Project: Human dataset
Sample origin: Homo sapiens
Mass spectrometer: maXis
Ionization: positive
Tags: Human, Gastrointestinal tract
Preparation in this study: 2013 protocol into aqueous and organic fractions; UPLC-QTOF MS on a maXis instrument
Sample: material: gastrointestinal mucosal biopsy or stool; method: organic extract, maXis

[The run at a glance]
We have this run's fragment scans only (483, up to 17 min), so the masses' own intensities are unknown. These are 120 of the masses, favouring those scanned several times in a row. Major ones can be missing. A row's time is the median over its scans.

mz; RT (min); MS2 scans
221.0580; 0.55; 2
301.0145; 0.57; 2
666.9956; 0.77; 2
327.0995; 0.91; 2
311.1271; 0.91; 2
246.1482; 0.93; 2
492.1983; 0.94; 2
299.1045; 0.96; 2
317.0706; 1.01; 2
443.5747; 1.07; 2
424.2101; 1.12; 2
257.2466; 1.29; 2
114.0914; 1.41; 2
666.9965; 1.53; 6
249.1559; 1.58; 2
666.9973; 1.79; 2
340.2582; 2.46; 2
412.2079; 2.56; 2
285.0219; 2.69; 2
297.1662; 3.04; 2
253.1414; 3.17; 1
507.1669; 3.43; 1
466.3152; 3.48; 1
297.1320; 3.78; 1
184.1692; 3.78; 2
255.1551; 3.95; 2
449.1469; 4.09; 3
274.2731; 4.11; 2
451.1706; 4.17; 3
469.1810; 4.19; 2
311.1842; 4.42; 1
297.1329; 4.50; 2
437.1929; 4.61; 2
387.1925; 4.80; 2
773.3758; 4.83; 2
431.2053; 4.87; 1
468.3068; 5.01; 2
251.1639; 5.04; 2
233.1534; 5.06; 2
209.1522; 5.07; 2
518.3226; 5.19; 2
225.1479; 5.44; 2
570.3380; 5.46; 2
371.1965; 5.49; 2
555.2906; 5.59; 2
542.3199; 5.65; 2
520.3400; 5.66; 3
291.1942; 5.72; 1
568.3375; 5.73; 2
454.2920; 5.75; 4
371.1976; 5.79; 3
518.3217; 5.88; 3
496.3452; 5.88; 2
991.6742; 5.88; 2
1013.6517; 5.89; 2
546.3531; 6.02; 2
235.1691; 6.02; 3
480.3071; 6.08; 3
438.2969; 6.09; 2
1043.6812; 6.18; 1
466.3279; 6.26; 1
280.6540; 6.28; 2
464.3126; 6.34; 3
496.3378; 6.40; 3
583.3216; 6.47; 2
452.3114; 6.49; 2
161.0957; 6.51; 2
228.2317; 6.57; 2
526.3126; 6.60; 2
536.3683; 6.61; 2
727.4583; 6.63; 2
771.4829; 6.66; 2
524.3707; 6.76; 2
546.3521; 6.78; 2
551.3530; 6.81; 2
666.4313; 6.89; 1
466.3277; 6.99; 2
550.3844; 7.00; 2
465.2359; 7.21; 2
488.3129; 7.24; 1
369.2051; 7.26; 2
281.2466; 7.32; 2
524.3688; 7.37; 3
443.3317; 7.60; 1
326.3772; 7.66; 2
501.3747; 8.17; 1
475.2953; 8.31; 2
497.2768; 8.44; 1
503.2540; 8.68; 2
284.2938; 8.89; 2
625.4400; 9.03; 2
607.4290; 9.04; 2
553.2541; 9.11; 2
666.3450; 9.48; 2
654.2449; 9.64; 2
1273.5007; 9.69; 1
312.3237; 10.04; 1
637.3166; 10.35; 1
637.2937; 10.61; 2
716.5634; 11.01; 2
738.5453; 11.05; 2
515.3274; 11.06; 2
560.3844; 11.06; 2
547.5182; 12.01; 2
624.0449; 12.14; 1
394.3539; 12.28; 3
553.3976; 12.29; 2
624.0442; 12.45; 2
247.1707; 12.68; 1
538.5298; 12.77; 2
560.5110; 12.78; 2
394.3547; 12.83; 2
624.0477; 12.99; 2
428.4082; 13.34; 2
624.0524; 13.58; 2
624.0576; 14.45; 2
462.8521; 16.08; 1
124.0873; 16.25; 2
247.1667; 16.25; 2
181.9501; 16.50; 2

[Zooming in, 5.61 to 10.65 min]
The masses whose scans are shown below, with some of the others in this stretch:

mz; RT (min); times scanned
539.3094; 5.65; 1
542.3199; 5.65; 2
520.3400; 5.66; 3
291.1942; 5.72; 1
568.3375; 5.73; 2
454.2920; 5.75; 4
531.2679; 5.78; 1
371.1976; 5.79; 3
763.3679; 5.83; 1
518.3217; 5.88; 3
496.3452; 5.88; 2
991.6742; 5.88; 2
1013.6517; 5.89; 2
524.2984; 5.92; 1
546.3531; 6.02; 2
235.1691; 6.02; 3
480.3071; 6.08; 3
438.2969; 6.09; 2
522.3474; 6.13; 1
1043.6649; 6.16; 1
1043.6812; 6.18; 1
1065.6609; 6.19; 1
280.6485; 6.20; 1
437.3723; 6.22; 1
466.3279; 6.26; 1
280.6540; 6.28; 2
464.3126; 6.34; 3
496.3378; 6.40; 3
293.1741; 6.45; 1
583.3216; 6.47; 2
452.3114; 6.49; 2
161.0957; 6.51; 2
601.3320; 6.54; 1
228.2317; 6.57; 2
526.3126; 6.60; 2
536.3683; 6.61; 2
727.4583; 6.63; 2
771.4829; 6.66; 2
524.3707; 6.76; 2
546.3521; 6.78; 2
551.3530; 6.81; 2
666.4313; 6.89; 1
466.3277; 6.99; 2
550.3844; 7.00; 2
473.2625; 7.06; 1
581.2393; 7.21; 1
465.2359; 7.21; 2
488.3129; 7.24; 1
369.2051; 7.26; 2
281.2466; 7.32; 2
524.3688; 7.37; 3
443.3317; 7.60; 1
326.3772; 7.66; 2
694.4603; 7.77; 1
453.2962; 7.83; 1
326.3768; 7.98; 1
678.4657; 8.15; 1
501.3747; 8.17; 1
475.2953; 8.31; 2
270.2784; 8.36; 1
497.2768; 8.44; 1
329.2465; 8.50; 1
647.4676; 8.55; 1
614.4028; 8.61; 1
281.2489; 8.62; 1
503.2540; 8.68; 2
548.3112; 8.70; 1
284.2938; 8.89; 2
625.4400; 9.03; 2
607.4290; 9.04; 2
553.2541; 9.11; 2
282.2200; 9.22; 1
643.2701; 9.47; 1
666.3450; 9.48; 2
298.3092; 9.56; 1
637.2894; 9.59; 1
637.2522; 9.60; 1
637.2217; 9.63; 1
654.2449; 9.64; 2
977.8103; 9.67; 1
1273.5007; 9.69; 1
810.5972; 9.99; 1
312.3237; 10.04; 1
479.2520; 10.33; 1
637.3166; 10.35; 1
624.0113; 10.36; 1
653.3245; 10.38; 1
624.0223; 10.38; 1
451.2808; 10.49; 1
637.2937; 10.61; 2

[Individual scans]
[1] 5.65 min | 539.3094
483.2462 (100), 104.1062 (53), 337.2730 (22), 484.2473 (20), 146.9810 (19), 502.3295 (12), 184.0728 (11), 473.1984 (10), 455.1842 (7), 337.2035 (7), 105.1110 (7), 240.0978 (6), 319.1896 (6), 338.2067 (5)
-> Mass differences fit C4H8 to 483.2462. By mass alone: 104.1062 C5H14NO+.

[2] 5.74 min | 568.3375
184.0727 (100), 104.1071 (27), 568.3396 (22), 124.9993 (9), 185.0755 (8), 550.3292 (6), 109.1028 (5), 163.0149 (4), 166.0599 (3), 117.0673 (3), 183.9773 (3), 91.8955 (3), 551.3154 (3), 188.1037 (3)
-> Probably LPC 22:6, C30H50NO7P, as [M+H]+.
Annotated peaks:
  568.3396 = precursor
  550.3292 = C30H49NO6P+
  184.0727 = C5H15NO4P+
  163.0149 = C5H8O4P+
  124.9993 = C2H6O4P+
  104.1071 = C5H14NO+

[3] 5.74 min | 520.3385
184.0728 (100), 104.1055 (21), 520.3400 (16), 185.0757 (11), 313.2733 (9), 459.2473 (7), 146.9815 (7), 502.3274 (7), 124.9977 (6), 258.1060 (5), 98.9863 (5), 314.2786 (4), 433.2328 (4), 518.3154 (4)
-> Ion C26H51NO7P+, likely [M+H]+ of C26H50NO7P; structure open. Class: Glycerophospholipids.
Annotated peaks:
  520.3400 = precursor
  502.3274 = C26H49NO6P+
  433.2328 = C21H38O7P+
  313.2733 = C19H37O3+
  184.0728 = C5H15NO4P+
  104.1055 = C5H14NO+

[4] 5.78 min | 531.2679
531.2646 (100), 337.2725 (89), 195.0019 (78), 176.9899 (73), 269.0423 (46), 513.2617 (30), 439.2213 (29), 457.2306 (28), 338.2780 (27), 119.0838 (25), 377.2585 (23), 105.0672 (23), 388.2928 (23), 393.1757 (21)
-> Ion formula probably C24H45NaO9P+. Class: Glycerophospholipids.
Annotated peaks:
  531.2646 = precursor
  513.2617 = C24H43NaO8P+
  195.0019 = C3H9NaO6P+

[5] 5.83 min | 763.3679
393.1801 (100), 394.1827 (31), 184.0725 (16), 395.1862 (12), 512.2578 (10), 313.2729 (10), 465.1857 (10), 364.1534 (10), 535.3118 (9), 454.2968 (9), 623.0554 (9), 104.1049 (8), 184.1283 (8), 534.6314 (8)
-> Ion formula probably C38H62NaO10P2+. Another ion of the same compound would help confirm this.
Annotated peaks:
  313.2729 = C19H37O3+

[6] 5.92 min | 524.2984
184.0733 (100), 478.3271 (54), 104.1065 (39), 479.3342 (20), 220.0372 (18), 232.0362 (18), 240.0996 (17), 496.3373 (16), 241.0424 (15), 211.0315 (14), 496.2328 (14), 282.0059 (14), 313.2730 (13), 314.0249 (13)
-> Ion C24H47NO9P+, likely [M+H]+ of C24H46NO9P; structure open. Class: Glycerophospholipids. A better scan would help confirm this.
Annotated peaks:
  313.2730 = C19H37O3+
  232.0362 = C8H11NO5P+
  184.0733 = C5H15NO4P+
  104.1065 = C5H14NO+

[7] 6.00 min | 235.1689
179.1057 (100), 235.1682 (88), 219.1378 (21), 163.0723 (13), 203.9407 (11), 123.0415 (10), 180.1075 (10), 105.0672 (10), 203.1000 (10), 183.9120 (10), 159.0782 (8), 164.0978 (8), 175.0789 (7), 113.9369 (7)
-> Ion C15H23O2+, likely [M+H]+ of C15H22O2; structure open.
Annotated peaks:
  235.1682 = precursor
  219.1378 = C14H19O2+
  179.1057 = C11H15O2+

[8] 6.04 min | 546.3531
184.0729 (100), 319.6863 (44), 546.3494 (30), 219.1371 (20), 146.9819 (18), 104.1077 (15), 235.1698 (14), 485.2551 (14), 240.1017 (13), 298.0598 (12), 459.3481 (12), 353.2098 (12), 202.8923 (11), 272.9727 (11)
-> Ion formula probably C28H53NO7P+. Class: Glycerophospholipids.
Annotated peaks:
  546.3494 = precursor
  353.2098 = C16H34O6P+
  240.1017 = C15H14NO2+
  235.1698 = C15H23O2+
  219.1371 = C14H19O2+
  184.0729 = C5H15NO4P+
  104.1077 = C5H14NO+

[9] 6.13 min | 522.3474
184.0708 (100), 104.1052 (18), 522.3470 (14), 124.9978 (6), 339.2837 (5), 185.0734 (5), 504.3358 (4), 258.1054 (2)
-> No confident match or formula.

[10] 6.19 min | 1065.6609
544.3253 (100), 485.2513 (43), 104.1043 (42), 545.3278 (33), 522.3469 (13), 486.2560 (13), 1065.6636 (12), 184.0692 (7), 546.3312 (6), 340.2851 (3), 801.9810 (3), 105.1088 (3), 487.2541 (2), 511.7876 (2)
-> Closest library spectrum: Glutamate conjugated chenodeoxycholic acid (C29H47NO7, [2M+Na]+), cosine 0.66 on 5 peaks; too weak to name it.

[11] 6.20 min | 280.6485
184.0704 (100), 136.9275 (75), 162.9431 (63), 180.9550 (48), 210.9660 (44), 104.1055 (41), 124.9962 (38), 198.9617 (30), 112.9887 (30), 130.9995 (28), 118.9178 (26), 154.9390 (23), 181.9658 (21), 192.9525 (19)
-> Reads as inorganic or metal-containing ion.

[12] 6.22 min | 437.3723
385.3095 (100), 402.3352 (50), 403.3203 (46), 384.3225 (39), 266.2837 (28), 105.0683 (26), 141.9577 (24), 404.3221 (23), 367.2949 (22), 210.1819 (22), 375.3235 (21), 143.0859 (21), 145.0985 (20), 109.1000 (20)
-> Mass differences fit H2O + NH3 to 402.3352. Formula candidates: C26H49N2O3+, score 0.74. Top candidate: [M+H]+ of C26H48N2O3. Under C26H49N2O3+: assigned ions: 402.3352 C26H44NO2+, 384.3225 C26H42NO+, 375.3235 C25H43O2+, 367.2949 C21H39N2O3+, 266.2837 C18H36N+, 143.0859 C11H11+, 109.1000 C8H13+, 105.0683 C8H9+.

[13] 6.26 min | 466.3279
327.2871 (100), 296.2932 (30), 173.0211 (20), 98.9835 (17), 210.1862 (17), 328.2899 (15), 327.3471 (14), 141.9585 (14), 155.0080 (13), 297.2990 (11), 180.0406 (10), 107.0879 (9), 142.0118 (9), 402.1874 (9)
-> Tentatively the lipid LPE O-18:1 (C23H48NO6P, [M+H]+). A better scan would help confirm this.
Annotated peaks:
  327.2871 = C20H39O3+
  296.2932 = C19H38NO+
  210.1862 = C13H24NO+
  180.0406 = C5H11NO4P+
  173.0211 = C3H10O6P+
  98.9835 = H4O4P+

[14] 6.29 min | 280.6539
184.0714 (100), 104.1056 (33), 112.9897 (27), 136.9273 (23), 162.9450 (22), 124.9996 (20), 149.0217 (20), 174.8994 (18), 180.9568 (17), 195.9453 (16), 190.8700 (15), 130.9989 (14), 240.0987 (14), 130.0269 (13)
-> Reads as inorganic or metal-containing ion. A better scan would help confirm this.

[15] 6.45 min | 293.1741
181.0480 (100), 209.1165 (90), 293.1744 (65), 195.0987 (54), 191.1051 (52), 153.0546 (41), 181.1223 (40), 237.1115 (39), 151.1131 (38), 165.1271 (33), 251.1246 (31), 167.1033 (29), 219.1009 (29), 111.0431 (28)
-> Ion C17H25O4+, likely [M+H]+ of C17H24O4; structure open.
Annotated peaks:
  293.1744 = precursor
  237.1115 = C13H17O4+
  219.1009 = C13H15O3+
  209.1165 = C12H17O3+
  191.1051 = C12H15O2+
  181.1223 = C11H17O2+
  181.0480 = C9H9O4+
  165.1271 = C11H17O+
  153.0546 = C8H9O3+
  111.0431 = C6H7O2+

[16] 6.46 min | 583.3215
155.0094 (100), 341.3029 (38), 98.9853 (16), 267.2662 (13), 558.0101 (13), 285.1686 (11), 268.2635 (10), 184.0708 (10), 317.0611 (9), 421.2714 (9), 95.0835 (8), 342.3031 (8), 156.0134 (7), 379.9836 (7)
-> Probably LPI 18:0, C27H53O12P, as [M+H-H2O]+. A better scan would help confirm this.
Annotated peaks:
  421.2714 = C21H42O6P+
  341.3029 = C21H41O3+
  285.1686 = C15H25O5+
  267.2662 = C18H35O+
  155.0094 = C3H8O5P+
  98.9853 = H4O4P+

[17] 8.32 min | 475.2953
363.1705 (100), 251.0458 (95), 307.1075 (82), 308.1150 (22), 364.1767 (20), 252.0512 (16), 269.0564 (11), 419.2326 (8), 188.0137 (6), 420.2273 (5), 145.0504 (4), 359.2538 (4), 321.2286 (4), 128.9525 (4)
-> Tentatively bis(2,4-ditert-butylphenyl) hydrogen phosphate, CC(C)(C)c1ccc(OP(=O)(O)Oc2ccc(C(C)(C)C)cc2C(C)(C)C)c(C(C)(C)C)c1 (C28H43O4P, [M+H]+). Class: Organic phosphoric acids and derivatives.
Possible structures for C28H43O4P [M+H]+ (probability):
  0.68 bis(2,4-ditert-butylphenyl) hydrogen phosphate, CC(C)(C)c1ccc(OP(=O)(O)Oc2ccc(C(C)(C)C)cc2C(C)(C)C)c(C(C)(C)C)c1
  0.32 not listed
Annotated peaks:
  419.2326 = C24H36O4P+
  363.1705 = C20H28O4P+
  307.1075 = C16H20O4P+
  251.0458 = C12H12O4P+

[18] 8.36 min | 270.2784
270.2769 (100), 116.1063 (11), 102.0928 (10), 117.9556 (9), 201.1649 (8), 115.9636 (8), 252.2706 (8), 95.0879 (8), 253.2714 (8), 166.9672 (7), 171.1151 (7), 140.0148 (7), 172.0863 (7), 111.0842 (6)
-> Ion formula probably C17H36NO+.

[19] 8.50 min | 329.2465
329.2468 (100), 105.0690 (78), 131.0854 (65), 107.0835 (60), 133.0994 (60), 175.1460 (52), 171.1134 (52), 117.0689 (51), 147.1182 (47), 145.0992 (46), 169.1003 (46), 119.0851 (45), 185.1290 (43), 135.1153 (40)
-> Composition C22H33O2+; not identified further. Some main peaks are unassigned, so the spectrum may be mixed.

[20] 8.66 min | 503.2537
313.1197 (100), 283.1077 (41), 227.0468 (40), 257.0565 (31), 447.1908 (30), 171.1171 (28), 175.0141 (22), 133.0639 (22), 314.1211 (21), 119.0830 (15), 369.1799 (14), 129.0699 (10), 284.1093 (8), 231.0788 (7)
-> Ion formula probably C28H40O6P+.
Annotated peaks:
  447.1908 = C24H32O6P+
  369.1799 = C19H30O5P+
  313.1197 = C15H22O5P+
  283.1077 = C14H20O4P+
  257.0565 = C11H14O5P+
  175.0141 = C6H8O4P+
  171.1171 = C13H15+
  133.0639 = C9H9O+
  129.0699 = C10H9+

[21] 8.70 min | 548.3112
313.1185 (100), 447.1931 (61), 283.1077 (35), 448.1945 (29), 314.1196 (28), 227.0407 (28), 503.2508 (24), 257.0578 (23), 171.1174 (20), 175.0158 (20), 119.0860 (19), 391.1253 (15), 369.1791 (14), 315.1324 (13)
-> Mass differences fit C2H7N to 503.2508. By mass alone: 171.1174 C13H15+, 119.0860 C9H11+.

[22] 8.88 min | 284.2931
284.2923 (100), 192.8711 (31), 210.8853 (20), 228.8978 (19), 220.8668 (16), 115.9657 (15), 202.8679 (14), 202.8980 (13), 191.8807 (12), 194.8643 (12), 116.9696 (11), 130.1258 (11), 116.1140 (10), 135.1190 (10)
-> Ion formula probably C18H38NO+. A better scan would help confirm this. Some main peaks are unassigned, so the spectrum may be mixed.

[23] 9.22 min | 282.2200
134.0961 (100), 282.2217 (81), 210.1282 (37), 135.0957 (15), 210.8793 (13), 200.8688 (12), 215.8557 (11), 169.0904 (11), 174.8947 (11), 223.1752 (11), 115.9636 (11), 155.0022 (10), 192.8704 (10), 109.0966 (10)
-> Ion formula probably C20H28N+.
Possible structures for C20H27N [M+H]+ (probability):
  0.40 N-phenyl-4-(2,4,4-trimethylpentan-2-yl)aniline, CC(C)(C)CC(C)(C)c1ccc(Nc2ccccc2)cc1
  0.04 DBDPA, CC(C)(C)c1ccc(Nc2ccc(C(C)(C)C)cc2)cc1
  0.56 not listed
Annotated peaks:
  282.2217 = precursor
  210.1282 = C15H16N+
  134.0961 = C9H12N+

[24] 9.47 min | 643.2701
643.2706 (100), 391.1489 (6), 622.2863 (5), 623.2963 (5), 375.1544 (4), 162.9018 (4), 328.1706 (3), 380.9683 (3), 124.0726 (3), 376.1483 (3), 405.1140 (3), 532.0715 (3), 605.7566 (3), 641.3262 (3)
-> Ion formula probably C32H44NaO12+.

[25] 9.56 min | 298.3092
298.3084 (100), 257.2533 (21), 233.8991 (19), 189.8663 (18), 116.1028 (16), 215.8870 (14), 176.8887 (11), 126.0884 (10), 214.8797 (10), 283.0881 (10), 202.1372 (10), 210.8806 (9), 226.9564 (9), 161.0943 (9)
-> Ion formula probably C19H40NO+. Some main peaks are unassigned, so the spectrum may be mixed.

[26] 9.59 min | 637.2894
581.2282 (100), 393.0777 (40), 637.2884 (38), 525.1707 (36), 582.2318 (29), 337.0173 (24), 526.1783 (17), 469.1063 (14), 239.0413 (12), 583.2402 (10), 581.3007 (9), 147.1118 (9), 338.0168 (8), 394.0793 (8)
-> Mass differences fit C4H8 to 581.2282. By mass alone: 147.1118 C6H15N2O2+.

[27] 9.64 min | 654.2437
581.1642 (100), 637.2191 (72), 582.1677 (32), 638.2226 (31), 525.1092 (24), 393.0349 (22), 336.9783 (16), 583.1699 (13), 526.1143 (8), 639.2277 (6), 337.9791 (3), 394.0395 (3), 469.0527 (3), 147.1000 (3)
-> Mass differences fit NH3 to 637.2191. Formula candidates: C33H37FN3O10+, score 0.09.

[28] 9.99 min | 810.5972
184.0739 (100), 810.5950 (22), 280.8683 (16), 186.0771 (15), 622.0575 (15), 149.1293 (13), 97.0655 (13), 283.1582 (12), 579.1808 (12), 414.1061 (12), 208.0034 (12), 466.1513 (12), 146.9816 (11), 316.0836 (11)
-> Ion C46H85NO8P+, likely [M+H]+ of C46H84NO8P; structure open. Class: Glycerophospholipids.
Annotated peaks:
  810.5950 = precursor
  97.0655 = C6H9O+

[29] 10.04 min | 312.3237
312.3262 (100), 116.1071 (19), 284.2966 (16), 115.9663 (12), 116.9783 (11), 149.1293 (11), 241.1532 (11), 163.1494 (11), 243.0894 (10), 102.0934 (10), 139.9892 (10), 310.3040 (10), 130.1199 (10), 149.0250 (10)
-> Ion formula probably C20H42NO+. A better scan would help confirm this.

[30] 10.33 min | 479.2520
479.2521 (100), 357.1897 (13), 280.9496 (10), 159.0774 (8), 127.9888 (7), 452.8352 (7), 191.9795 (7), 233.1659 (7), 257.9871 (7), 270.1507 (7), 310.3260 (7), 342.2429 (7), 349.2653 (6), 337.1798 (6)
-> Ion formula probably C26H36N2NaO5+. Another ion of the same compound would help confirm this.

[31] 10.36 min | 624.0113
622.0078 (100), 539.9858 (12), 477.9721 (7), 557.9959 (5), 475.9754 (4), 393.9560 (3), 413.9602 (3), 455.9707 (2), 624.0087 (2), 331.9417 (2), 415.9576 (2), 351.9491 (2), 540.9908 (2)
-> Reads as inorganic or metal-containing ion.

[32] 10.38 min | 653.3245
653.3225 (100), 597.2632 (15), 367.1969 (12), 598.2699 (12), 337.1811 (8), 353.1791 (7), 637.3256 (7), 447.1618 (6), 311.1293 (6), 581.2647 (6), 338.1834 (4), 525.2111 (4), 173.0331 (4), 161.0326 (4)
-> Mass differences fit C4H8 to 597.2632.

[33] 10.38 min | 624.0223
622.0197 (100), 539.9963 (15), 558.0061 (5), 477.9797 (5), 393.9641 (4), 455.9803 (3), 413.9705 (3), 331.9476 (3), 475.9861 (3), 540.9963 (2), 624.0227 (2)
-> Reads as inorganic or metal-containing ion.

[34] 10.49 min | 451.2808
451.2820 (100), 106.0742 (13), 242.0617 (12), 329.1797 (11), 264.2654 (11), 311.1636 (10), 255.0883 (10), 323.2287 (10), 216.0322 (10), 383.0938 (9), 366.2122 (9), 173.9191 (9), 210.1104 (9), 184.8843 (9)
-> Composition C22H44O7P+; not identified further. A better scan would help confirm this.

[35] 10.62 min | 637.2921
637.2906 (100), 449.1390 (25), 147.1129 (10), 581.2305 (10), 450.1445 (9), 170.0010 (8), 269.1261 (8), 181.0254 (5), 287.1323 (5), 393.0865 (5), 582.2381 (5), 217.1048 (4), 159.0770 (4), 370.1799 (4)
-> Mass differences fit C4H8 to 581.2305.

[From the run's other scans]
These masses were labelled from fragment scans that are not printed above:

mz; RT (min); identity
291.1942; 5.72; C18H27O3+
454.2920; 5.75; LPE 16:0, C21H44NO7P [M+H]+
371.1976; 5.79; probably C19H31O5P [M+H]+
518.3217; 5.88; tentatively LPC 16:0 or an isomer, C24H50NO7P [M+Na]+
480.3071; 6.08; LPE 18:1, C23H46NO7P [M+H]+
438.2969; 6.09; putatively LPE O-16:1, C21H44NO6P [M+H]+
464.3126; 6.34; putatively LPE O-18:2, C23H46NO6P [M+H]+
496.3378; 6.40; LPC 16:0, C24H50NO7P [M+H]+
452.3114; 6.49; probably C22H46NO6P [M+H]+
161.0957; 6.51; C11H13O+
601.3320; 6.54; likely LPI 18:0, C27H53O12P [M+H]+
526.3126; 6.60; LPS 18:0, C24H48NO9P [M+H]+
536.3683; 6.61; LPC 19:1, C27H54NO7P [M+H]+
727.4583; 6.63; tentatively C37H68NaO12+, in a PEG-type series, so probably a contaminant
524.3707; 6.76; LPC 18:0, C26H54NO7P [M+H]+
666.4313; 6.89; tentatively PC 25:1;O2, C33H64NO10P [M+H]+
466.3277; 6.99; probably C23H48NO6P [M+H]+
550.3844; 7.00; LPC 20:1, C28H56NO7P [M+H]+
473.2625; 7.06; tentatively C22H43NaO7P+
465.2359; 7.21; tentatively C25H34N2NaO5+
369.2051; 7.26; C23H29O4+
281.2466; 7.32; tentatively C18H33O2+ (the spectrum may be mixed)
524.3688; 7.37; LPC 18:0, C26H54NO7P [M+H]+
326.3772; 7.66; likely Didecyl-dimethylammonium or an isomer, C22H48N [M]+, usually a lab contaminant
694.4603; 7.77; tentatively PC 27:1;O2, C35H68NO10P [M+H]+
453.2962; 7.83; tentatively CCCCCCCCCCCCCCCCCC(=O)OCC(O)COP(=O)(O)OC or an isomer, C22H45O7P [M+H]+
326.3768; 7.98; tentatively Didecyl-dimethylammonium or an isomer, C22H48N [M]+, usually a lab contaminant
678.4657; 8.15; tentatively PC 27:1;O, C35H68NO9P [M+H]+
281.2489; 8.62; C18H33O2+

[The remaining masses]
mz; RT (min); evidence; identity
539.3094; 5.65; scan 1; unlabelled
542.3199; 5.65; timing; probably [M+Na]+ of the molecule that gives 520.3400 (C26H50NO7P)
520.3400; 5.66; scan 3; probably C26H50NO7P [M+H]+
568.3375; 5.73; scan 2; likely LPC 22:6, C30H50NO7P [M+H]+
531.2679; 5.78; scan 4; tentatively C24H45NaO9P+
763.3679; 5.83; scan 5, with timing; probably [2M+Na]+ of the molecule that gives 371.1976 (C19H31O5P)
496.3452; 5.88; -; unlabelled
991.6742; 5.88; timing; probably [2M+H]+ of the molecule that gives 518.3217 (tentatively LPC 16:0 or an isomer)
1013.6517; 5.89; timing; probably [2M+Na]+ of the molecule that gives 518.3217 (tentatively LPC 16:0 or an isomer)
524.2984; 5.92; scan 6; probably C24H46NO9P [M+H]+
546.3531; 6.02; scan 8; tentatively C28H53NO7P+
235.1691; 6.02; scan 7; probably C15H22O2 [M+H]+
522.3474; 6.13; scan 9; unlabelled
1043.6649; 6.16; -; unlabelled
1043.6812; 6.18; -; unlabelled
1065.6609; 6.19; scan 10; unlabelled
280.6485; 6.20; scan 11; probably an inorganic or metal-containing ion
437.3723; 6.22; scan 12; unlabelled
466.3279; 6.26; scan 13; tentatively LPE O-18:1, C23H48NO6P [M+H]+
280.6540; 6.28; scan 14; probably an inorganic or metal-containing ion
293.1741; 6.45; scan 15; probably C17H24O4 [M+H]+
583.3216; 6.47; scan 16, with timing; probably [M+H-H2O]+ of the molecule that gives 601.3320 (likely LPI 18:0)
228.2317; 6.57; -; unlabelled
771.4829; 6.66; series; likely an ethoxylated polymer, in a series 44.026 Da apart in neutral mass
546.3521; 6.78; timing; probably [M+Na]+ of the molecule that gives 524.3707 (LPC 18:0)
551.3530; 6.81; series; likely an ethoxylated polymer, in a series 44.026 Da apart in neutral mass
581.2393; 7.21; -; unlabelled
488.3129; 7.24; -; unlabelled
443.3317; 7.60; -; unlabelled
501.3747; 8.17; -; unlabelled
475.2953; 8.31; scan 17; tentatively bis(2,4-ditert-butylphenyl) hydrogen phosphate, C28H43O4P [M+H]+, usually a lab contaminant
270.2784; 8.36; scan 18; tentatively C17H36NO+
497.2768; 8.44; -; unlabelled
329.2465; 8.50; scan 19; probably C22H33O2+ (the spectrum may be mixed)
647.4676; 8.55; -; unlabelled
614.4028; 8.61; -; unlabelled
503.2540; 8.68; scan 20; tentatively C28H40O6P+
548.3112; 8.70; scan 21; unlabelled
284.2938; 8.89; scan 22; tentatively C18H38NO+ (the spectrum may be mixed)
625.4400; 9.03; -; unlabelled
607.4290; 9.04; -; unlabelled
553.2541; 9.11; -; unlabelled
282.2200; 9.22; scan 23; tentatively C20H28N+
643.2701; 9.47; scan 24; tentatively C32H44NaO12+
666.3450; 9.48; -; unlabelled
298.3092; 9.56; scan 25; tentatively C19H40NO+ (the spectrum may be mixed)
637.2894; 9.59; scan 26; unlabelled
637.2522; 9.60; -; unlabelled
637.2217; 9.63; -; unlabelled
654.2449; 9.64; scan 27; unlabelled
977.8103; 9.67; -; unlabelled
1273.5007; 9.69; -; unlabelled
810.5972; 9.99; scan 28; probably C46H84NO8P [M+H]+
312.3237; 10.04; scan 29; tentatively C20H42NO+
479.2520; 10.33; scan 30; tentatively C26H36N2NaO5+
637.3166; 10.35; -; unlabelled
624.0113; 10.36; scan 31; probably an inorganic or metal-containing ion
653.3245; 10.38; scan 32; unlabelled
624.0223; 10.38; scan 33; probably an inorganic or metal-containing ion
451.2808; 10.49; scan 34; probably C22H44O7P+
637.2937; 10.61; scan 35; unlabelled

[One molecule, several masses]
- At 5.66 min, 2 masses probably come from one molecule, C26H50NO7P: 520.3400 [M+H]+ and 542.3199 [M+Na]+.
- At 5.79 min, 2 masses probably come from one molecule, C19H31O5P: 371.1976 [M+H]+ and 763.3679 [2M+Na]+.
- At 5.88 min, 3 masses probably come from one molecule, tentatively LPC 16:0 or an isomer (C24H50NO7P): 518.3217 [M+Na]+, 991.6742 [2M+H]+ and 1013.6517 [2M+Na]+.
- At 6.54 min, 2 masses probably come from one molecule, likely LPI 18:0 (C27H53O12P): 601.3320 [M+H]+ and 583.3216 [M+H-H2O]+.
- At 6.76 min, 2 masses probably come from one molecule, LPC 18:0 (C26H54NO7P): 524.3707 [M+H]+ and 546.3521 [M+Na]+.